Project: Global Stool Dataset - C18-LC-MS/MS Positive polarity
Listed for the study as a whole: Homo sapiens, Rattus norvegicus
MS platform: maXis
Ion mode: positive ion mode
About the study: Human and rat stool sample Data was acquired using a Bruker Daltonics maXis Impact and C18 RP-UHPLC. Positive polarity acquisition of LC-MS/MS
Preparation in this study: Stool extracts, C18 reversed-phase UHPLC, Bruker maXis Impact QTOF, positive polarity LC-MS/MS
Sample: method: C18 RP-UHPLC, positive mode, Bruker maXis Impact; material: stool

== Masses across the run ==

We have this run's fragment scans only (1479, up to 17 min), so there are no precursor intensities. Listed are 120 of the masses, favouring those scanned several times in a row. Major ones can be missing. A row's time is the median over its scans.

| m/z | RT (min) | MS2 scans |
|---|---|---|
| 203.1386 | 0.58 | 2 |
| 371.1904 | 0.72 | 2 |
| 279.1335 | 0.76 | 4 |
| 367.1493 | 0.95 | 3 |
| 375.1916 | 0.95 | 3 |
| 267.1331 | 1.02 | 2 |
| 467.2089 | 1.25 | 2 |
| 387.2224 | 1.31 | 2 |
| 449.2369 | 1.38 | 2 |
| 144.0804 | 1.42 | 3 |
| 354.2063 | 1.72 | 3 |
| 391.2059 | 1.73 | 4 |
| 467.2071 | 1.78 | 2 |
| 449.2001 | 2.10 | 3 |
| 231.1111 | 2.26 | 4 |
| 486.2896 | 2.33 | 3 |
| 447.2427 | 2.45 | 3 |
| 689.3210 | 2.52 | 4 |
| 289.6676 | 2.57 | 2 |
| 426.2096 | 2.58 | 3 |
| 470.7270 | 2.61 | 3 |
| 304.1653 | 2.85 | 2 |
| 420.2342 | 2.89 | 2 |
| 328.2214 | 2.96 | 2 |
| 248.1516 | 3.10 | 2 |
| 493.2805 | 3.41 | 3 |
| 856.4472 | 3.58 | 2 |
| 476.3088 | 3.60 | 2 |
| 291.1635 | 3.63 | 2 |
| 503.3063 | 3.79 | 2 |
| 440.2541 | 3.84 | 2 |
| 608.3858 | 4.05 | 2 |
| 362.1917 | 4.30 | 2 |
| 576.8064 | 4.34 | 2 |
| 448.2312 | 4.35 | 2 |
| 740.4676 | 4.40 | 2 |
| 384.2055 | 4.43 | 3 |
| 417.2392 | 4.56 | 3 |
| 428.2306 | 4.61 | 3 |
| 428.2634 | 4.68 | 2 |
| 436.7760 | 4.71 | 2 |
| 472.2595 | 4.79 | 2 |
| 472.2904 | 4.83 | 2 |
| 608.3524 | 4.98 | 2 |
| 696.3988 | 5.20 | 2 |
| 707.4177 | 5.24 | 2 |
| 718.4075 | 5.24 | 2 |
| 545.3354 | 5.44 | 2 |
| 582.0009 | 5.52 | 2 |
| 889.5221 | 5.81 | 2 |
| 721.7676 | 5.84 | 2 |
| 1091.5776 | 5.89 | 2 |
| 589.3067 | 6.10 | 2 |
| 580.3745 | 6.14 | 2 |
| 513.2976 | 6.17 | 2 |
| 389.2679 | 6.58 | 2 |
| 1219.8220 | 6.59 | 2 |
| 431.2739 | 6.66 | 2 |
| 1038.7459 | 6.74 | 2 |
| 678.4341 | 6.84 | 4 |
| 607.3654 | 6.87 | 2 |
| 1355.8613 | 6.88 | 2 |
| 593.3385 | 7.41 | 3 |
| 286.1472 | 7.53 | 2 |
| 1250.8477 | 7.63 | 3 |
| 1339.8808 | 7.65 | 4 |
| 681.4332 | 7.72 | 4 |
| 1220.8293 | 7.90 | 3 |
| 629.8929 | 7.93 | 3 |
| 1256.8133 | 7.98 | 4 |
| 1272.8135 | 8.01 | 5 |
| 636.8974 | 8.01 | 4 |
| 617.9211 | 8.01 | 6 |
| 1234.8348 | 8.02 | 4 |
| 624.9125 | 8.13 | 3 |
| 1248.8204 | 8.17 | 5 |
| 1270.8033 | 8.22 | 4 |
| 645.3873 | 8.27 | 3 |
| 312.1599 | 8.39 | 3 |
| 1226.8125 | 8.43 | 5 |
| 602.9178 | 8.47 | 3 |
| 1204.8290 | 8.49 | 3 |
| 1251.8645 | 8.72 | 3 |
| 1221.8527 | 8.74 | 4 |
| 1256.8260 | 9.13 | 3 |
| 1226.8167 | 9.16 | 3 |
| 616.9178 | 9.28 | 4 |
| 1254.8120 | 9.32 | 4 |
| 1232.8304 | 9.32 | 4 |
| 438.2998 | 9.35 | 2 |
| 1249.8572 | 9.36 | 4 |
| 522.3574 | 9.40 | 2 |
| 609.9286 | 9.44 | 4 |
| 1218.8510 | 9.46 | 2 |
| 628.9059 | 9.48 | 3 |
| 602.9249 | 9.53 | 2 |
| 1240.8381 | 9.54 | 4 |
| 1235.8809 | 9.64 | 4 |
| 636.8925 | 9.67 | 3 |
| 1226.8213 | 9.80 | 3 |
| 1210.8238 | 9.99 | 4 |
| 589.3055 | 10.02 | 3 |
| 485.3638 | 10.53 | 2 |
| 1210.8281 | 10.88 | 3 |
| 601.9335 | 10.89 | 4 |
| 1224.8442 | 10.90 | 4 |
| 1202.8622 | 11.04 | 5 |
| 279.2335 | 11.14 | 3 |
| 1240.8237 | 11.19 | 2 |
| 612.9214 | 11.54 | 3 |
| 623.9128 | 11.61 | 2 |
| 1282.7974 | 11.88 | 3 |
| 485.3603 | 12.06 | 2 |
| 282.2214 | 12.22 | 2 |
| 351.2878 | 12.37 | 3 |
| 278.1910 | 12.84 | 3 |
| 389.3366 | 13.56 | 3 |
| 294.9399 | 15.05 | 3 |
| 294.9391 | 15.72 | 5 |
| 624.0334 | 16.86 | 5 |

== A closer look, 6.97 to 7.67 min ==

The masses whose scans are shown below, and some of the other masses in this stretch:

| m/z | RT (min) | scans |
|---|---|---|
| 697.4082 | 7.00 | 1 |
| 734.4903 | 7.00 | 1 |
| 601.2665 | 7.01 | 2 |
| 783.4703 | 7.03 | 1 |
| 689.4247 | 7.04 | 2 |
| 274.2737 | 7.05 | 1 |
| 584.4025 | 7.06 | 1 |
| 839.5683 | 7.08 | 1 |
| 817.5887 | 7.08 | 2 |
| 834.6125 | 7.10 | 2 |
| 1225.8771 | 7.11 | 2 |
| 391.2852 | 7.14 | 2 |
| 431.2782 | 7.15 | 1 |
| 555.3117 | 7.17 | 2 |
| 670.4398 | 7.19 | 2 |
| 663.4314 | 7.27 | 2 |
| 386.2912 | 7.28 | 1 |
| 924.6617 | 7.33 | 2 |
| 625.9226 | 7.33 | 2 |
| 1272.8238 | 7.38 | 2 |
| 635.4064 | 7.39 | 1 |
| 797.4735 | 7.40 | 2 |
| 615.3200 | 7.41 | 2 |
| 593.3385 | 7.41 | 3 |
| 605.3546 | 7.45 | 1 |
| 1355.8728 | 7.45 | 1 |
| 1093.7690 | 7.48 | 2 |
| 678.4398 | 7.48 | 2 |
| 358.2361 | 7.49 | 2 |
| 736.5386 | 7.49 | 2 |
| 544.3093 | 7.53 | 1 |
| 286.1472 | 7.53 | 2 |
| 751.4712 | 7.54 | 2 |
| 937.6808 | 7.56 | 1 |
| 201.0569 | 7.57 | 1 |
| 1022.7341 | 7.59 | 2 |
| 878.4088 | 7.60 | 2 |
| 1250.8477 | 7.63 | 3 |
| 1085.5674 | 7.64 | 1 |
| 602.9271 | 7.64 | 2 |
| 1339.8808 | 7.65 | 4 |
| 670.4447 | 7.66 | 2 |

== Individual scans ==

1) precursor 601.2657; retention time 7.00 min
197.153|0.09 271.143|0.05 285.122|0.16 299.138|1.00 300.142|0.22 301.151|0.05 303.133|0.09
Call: Ion formula C33H37N4O7+; adduct and structure open. (p = 0.95). Likely class: Tetrapyrroles and derivatives.
Peaks:
197.153 = C12H21O2+
271.143 = C16H19N2O2+
301.151 = C12H21N4O5+

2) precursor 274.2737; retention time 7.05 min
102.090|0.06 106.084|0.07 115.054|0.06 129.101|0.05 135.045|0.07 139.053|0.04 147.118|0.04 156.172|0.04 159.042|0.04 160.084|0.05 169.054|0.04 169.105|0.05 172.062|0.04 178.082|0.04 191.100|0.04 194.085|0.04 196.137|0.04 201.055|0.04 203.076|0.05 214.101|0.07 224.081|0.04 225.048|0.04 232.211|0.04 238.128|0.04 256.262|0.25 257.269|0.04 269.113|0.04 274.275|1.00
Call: Best ion formula, uncertain: C16H36NO2+.

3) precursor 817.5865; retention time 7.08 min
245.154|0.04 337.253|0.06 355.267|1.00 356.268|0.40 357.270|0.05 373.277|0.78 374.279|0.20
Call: Ion formula C48H81O10+; adduct and structure open. (p = 1.00). Likely class: Steroids and steroid derivatives.
Peaks:
245.154 = C16H21O2+
337.253 = C24H33O+
355.267 = C24H35O2+
373.277 = C24H37O3+

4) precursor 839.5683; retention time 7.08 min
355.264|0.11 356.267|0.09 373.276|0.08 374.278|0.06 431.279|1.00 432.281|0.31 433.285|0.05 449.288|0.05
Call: Ion formula C48H80NaO10+; adduct and structure open. (p = 1.00) Likely class: Steroids and steroid derivatives.

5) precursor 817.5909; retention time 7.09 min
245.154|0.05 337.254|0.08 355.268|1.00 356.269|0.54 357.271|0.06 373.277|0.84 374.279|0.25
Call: Ion formula C48H81O10+; adduct and structure open. (p = 1.00). Likely class: Steroids and steroid derivatives.
Peaks:
245.154 = C16H21O2+
337.254 = C24H33O+
373.277 = C24H37O3+

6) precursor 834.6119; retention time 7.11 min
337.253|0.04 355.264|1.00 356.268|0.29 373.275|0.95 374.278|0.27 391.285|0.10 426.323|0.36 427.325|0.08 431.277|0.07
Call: Ion formula C48H84NO10+; adduct and structure open. (p = 0.97). Likely class: Steroids and steroid derivatives.
Peaks:
337.253 = C24H33O+
355.264 = C24H35O2+
373.275 = C24H37O3+
391.285 = C24H39O4+
426.323 = C24H44NO5+

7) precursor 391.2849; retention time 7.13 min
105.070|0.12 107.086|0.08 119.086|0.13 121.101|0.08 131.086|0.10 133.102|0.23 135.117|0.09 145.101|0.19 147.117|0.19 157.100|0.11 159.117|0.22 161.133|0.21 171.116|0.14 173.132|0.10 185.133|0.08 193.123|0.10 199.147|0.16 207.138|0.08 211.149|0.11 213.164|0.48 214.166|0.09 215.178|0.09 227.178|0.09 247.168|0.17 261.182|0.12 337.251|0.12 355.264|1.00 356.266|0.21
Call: Likely formula C24H40O5 ([M+H-H2O]+, ion C24H39O4+). (p = 0.97). Likely class: Steroids and steroid derivatives.
Peaks:
105.070 = C8H9+
107.086 = C8H11+
119.086 = C9H11+
121.101 = C9H13+
131.086 = C10H11+
133.102 = C10H13+
135.117 = C10H15+
145.101 = C11H13+
147.117 = C11H15+
157.100 = C12H13+
159.117 = C12H15+
161.133 = C12H17+
171.116 = C13H15+
173.132 = C13H17+
185.133 = C14H17+
193.123 = C12H17O2+
199.147 = C15H19+
207.138 = C13H19O2+
211.149 = C16H19+
213.164 = C16H21+
215.178 = C16H23+
227.178 = C17H23+
247.168 = C16H23O2+
261.182 = C17H25O2+
337.251 = C24H33O+ loss of 3 H2O
355.264 = C24H35O2+ loss of 2 H2O
Candidates, with the chance of each:
3alpha,12alpha-Dihydroxy-5beta-chol-8-en-24-oic Acid, CC(CCC(=O)O)C1CCC2C3=C(CC(O)C21C)C1(C)CCC(O)CC1CC3 as [M+H]+ (16%)
cholic acid, CC(CCC(=O)O)C1CCC2C3C(O)CC4CC(O)CCC4(C)C3CC(O)C12C as [M+H-H2O]+ (10%)
avicholic acid, CC(CCC(=O)O)C1C(O)CC2C3C(O)CC4CC(O)CCC4(C)C3CCC21C as [M+H-H2O]+ (3%)
none of these (71%)

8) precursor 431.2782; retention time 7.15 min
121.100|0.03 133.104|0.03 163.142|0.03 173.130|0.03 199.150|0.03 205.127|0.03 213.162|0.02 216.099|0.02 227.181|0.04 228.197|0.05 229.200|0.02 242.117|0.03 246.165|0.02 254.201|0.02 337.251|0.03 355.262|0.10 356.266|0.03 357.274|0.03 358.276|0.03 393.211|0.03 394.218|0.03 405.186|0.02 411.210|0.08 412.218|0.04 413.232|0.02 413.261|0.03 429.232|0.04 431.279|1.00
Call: Ion formula C24H40NaO5+; adduct and structure open. This scan alone may not settle the call.

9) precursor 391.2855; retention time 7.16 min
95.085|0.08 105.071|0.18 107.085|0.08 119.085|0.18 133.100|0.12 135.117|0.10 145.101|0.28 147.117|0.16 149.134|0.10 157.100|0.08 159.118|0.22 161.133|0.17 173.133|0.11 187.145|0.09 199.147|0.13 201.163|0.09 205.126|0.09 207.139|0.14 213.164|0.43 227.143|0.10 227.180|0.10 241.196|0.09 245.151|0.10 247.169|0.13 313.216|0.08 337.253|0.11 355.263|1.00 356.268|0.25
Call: Likely formula C24H38O4 ([M+H]+, ion C24H39O4+). (p = 0.75). Likely class: Steroids and steroid derivatives. This scan alone may not settle the call.
Peaks:
95.085 = C7H11+
105.071 = C8H9+
107.085 = C8H11+
119.085 = C9H11+
133.100 = C10H13+
135.117 = C10H15+
145.101 = C11H13+
147.117 = C11H15+
149.134 = C11H17+
157.100 = C12H13+
159.118 = C12H15+
161.133 = C12H17+
173.133 = C13H17+
199.147 = C15H19+
201.163 = C15H21+
207.139 = C13H19O2+
213.164 = C16H21+
227.180 = C17H23+
241.196 = C18H25+
245.151 = C16H21O2+
247.169 = C16H23O2+
313.216 = C21H29O2+
337.253 = C24H33O+ loss of 3 H2O
355.263 = C24H35O2+ loss of 2 H2O
Candidates, with the chance of each:
CC(CCC(=O)O)C1CCC2C3CC(=O)C4CC(O)CCC4(C)C3CCC12C as [M+H]+ (14%)
3beta,7beta-Dihydroxychol-5-en-24-oic Acid, CC(CCC(=O)O)C1CCC2C3C(O)C=C4CC(O)CCC4(C)C3CCC12C as [M+H]+ (6%)
Muricholic acid, CC(CCC(=O)O)C1CCC2C3C(O)C(O)C4CC(O)CCC4(C)C3CCC12C as [M+H-H2O]+ (4%)
12alpha-hydroxy-3-oxo-5beta-cholan-24-oate, CC(CCC(=O)O)C1CCC2C3CCC4CC(=O)CCC4(C)C3CC(O)C12C as [M+H]+ (3%)
none of these (73%)

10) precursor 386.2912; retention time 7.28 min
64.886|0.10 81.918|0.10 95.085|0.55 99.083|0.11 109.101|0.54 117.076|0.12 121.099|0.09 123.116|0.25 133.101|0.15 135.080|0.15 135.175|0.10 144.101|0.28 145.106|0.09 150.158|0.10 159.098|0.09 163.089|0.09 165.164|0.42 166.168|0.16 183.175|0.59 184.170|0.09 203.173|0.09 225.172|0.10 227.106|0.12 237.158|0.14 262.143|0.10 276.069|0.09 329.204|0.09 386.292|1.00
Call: Best ion formula, uncertain: C21H40NO5+. This scan alone may not settle the call. (p = 0.84).
Peaks:
95.085 = C7H11+
109.101 = C8H13+
123.116 = C9H15+
133.101 = C10H13+
135.080 = C9H11O+
144.101 = C7H14NO2+
165.164 = C12H21+
183.175 = C12H23O+
184.170 = C11H22NO+
386.292 = precursor

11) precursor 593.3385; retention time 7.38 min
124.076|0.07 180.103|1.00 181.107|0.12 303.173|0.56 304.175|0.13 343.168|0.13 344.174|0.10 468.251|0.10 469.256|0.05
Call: Best ion formula, uncertain: C33H45N4O6+. This scan alone may not settle the call. (p = 0.51).
Peaks:
124.076 = C7H10NO+
180.103 = C10H14NO2+
344.174 = C22H22N3O+
469.256 = C28H37O6+
Candidates for C33H44N4O6 [M+H]+, with the chance of each:
Urobilinogen, CCC1=C(C)C(Cc2[nH]c(Cc3[nH]c(CC4NC(=O)C(C)=C4CC)c(C)c3CCC(=O)O)c(CCC(=O)O)c2C)NC1=O (21%)
none of these (79%)

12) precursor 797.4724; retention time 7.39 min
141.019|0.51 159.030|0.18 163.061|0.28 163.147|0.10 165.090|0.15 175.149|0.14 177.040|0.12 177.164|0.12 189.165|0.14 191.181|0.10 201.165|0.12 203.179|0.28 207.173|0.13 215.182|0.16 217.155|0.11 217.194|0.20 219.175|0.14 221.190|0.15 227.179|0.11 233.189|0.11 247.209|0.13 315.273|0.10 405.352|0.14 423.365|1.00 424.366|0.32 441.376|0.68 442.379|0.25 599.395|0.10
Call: Tentatively Soyasaponin III, CC1(C)CC(O)C2(C)CCC3(C)C(=CCC4C5(C)CCC(OC6OC(C(=O)O)C(O)C(O)C6OC6OC(CO)C(O)C(O)C6O)C(C)(CO)C5CCC43C)C2C1 or a related isomer (C42H68O14, [M+H]+). (p = 0.67). Likely class: Prenol lipids.
Peaks:
141.019 = C6H5O4+
159.030 = C6H7O5+
163.061 = C6H11O5+
163.147 = C12H19+
165.090 = C10H13O2+
175.149 = C13H19+
177.040 = C6H9O6+
177.164 = C13H21+
189.165 = C14H21+
191.181 = C14H23+
201.165 = C15H21+
203.179 = C15H23+
207.173 = C14H23O+
217.194 = C16H25+
219.175 = C15H23O+
221.190 = C15H25O+
227.179 = C17H23+
233.189 = C16H25O+
405.352 = C30H45+
423.365 = C30H47O+
441.376 = C30H49O2+

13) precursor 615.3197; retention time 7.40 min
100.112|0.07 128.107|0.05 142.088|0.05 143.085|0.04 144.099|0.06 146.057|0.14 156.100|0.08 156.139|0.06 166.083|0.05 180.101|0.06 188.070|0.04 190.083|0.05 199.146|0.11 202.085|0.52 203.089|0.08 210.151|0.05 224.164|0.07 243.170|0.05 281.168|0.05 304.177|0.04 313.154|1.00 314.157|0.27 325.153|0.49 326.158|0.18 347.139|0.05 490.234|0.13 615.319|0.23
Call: [M+Na]+ of C33H44N4O6; best candidate, uncertain: Urobilinogen, CCC1=C(C)C(Cc2[nH]c(Cc3[nH]c(CC4NC(=O)C(C)=C4CC)c(C)c3CCC(=O)O)c(CCC(=O)O)c2C)NC1=O. (p = 0.53). Likely class: Tetrapyrroles and derivatives.
Peaks:
100.112 = C6H14N+
128.107 = C7H14NO+
142.088 = C7H12NO2+
156.139 = C9H18NO+
281.168 = C11H25N2O6+
615.319 = precursor
Candidates for C33H44N4O6 [M+Na]+, with the chance of each:
Urobilinogen, CCC1=C(C)C(Cc2[nH]c(Cc3[nH]c(CC4NC(=O)C(C)=C4CC)c(C)c3CCC(=O)O)c(CCC(=O)O)c2C)NC1=O (53%)
CCC1=C(C)C(Cc2[nH]c(Cc3[nH]c(CC4NC(=O)C(CC)=C4C)c(C)c3CCC(=O)O)c(CCC(=O)O)c2C)NC1=O (16%)
none of these (31%)

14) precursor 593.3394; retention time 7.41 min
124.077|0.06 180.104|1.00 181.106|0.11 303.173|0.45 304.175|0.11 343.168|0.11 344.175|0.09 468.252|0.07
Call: Appears at about the same time as scan 13, and together they fit one molecule, C33H44N4O6, as [M+Na]+ there and [M+H]+ here. The ion is then C33H45N4O6+.
Peaks:
124.077 = C7H10NO+
180.104 = C10H14NO2+
344.175 = C22H22N3O+
Candidates for C33H44N4O6 [M+H]+, with the chance of each:
Urobilinogen, CCC1=C(C)C(Cc2[nH]c(Cc3[nH]c(CC4NC(=O)C(C)=C4CC)c(C)c3CCC(=O)O)c(CCC(=O)O)c2C)NC1=O (21%)
none of these (79%)

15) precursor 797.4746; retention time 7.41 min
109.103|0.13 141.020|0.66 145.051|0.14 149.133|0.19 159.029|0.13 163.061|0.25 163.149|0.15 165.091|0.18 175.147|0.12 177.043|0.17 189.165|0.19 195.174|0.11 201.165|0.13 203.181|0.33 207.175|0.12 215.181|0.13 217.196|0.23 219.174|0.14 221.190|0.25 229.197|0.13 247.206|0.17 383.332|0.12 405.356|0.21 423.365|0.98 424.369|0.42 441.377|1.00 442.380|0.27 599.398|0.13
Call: Best ion formula, uncertain: C42H69O14+. This scan alone may not settle the call. (p = 0.70).
Peaks:
109.103 = C8H13+
141.020 = C6H5O4+
145.051 = C6H9O4+
149.133 = C11H17+
159.029 = C6H7O5+
163.061 = C6H11O5+
163.149 = C12H19+
165.091 = C10H13O2+
175.147 = C13H19+
189.165 = C14H21+
195.174 = C13H23O+
201.165 = C15H21+
203.181 = C15H23+
207.175 = C14H23O+
215.181 = C16H23+
217.196 = C16H25+
219.174 = C15H23O+
221.190 = C15H25O+
229.197 = C17H25+
247.206 = C17H27O+
383.332 = C27H43O+
423.365 = C30H47O+
441.377 = C30H49O2+
Candidates for C42H68O14 [M+H]+, with the chance of each:
Soyasaponin III, CC1(C)CC(O)C2(C)CCC3(C)C(=CCC4C5(C)CCC(OC6OC(C(=O)O)C(O)C(O)C6OC6OC(CO)C(O)C(O)C6O)C(C)(CO)C5CCC43C)C2C1 (28%)
CC1(C)CC2C3=CCC4C5(C)CCC(OC6OC(C(=O)O)C(O)C(O)C6OC6OC(CO)C(O)C(O)C6O)C(C)(CO)C5CCC4(C)C3(C)CCC2(C)CC1O (5%)
none of these (67%)

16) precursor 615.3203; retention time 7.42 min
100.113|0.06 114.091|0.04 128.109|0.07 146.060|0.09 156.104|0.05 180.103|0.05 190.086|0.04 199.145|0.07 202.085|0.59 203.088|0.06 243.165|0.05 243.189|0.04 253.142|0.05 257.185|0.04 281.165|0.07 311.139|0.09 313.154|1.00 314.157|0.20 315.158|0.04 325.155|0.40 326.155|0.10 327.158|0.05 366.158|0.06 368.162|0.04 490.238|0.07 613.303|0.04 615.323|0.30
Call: Likely formula C33H44N4O6 ([M+Na]+, ion C33H44N4NaO6+). (p = 0.90). Likely class: Tetrapyrroles and derivatives.
Peaks:
100.113 = C6H14N+
114.091 = C6H12NO+
146.060 = C9H8NO+
180.103 = C10H14NO2+
243.165 = C10H24N2NaO3+
366.158 = C22H21N3NaO+
Candidates for C33H44N4O6 [M+Na]+, with the chance of each:
CCC1=C(C)C(Cc2[nH]c(Cc3[nH]c(CC4NC(=O)C(CC)=C4C)c(C)c3CCC(=O)O)c(CCC(=O)O)c2C)NC1=O (27%)
Urobilinogen, CCC1=C(C)C(Cc2[nH]c(Cc3[nH]c(CC4NC(=O)C(C)=C4CC)c(C)c3CCC(=O)O)c(CCC(=O)O)c2C)NC1=O (26%)
none of these (47%)

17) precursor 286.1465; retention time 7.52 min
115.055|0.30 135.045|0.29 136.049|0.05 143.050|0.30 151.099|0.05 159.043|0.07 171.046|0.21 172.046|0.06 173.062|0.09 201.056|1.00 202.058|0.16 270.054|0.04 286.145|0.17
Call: Ion formula C17H20NO3+; adduct and structure open. (p = 1.00). Likely class: Benzodioxoles.
Peaks:
115.055 = C9H7+
135.045 = C8H7O2+
143.050 = C10H7O+
159.043 = C10H7O2+
171.046 = C11H7O2+
173.062 = C11H9O2+
201.056 = C12H9O3+ loss of C5H11N
286.145 = precursor

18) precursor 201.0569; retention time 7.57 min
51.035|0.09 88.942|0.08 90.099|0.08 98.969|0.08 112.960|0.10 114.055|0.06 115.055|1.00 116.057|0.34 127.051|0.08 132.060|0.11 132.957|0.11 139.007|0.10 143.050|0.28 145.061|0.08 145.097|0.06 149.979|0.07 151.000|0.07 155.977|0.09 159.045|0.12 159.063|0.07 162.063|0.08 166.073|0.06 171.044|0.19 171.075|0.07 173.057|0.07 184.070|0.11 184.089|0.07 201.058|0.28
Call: Ion formula C12H9O3+; adduct and structure open. (p = 0.91). Likely class: Benzodioxoles. This scan alone may not settle the call.
Peaks:
115.055 = C9H7+ loss of C3H2O3
143.050 = C10H7O+ loss of C2H2O2
159.045 = C10H7O2+ loss of C2H2O
171.044 = C11H7O2+ loss of CH2O

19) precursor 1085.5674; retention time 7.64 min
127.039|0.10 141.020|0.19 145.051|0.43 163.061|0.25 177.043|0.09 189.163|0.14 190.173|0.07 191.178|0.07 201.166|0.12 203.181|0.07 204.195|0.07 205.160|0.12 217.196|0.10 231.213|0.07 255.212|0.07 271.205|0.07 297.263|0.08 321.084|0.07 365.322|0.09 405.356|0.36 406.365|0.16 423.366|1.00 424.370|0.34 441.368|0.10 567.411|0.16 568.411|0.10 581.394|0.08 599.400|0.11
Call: Tentatively CC1=C(O)C(=O)CC(OC2CC(C)(C)CC3C4=CCC5C6(C)CCC(OC7OC(C(=O)O)C(O)C(O)C7OC7OC(CO)C(O)C(O)C7OC7OC(CO)C(O)C(O)C7O)C(C)(CO)C6CCC5(C)C4(C)CCC23C)O1 or a related isomer (C54H84O22, [M+H]+). (p = 0.64). Likely class: Prenol lipids. This scan alone may not settle the call.
Peaks:
127.039 = C6H7O3+
141.020 = C6H5O4+
145.051 = C6H9O4+
163.061 = C6H11O5+
189.163 = C14H21+
191.178 = C14H23+
203.181 = C15H23+
205.160 = C14H21O+
217.196 = C16H25+
231.213 = C17H27+
255.212 = C19H27+
271.205 = C19H27O+
321.084 = C12H17O10+
365.322 = C27H41+
405.356 = C23H49O5+
423.366 = C30H47O+
441.368 = C30H49O2+

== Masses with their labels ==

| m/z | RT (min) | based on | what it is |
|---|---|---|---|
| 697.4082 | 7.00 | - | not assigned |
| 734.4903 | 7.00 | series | probably an ethoxylated polymer, in a series 44.026 Da apart in neutral mass |
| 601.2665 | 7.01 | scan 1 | C33H37N4O7+ |
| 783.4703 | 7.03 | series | probably an ethoxylated polymer, in a series 44.026 Da apart in neutral mass |
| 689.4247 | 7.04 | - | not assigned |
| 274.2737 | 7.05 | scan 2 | tentatively C16H36NO2+ |
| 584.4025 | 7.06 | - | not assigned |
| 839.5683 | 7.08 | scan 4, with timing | probably [2M+Na]+ of the molecule that gives 391.2852 (C24H40O5) |
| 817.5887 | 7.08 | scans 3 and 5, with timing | probably [2M+H]+ of the molecule that gives 391.2852 (C24H40O5) |
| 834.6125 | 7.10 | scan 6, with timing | probably [2M+NH4]+ of the molecule that gives 391.2852 (C24H40O5) |
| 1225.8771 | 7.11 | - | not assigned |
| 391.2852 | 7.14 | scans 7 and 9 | probably C24H40O5 [M+H-H2O]+ |
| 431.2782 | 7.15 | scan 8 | probably C24H40NaO5+ |
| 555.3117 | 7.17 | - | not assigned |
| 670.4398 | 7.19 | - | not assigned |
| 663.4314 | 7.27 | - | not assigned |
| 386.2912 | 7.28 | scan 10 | tentatively C21H40NO5+ |
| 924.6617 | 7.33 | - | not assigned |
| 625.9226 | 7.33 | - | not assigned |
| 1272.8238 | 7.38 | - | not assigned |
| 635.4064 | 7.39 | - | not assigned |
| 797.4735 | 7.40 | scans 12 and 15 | tentatively Soyasaponin III or an isomer, C42H68O14 [M+H]+ |
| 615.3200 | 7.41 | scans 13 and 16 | tentatively Urobilinogen, C33H44N4O6 [M+Na]+ |
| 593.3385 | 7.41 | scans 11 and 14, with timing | probably [M+H]+ of the molecule that gives 615.3200 (tentatively Urobilinogen) |
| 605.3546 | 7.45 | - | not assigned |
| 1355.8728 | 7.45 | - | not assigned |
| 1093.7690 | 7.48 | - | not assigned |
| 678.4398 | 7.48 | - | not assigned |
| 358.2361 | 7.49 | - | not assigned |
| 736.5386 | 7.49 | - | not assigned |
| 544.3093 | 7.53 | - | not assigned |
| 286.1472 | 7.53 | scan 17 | C17H20NO3+ |
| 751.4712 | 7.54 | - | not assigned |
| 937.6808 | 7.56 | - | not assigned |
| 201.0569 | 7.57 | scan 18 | probably C12H9O3+ |
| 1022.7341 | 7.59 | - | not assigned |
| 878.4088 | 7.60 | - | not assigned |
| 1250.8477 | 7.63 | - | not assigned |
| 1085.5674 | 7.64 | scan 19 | tentatively CC1=C(O)C(=O)CC(OC2CC(C)(C)CC3C4=CCC5C6(C)CCC(OC7OC(C(=O)O)C(O)C(O)C7OC7OC(CO)C(O)C(O)C7OC7OC(CO)C(O)C(O)C7O)C(C)(CO)C6CCC5(C)C4(C)CCC23C)O1 or an isomer, C54H84O22 [M+H]+ |
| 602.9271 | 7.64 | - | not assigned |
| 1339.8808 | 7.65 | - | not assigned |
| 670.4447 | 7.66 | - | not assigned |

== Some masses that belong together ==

- At 7.14 min, 4 masses probably come from one molecule, C24H40O5: 391.2852 [M+H-H2O]+, 817.5887 [2M+H]+, 839.5683 [2M+Na]+ and 834.6125 [2M+NH4]+.
- At 7.41 min, 2 masses probably come from one molecule, tentatively Urobilinogen (C33H44N4O6): 615.3200 [M+Na]+ and 593.3385 [M+H]+.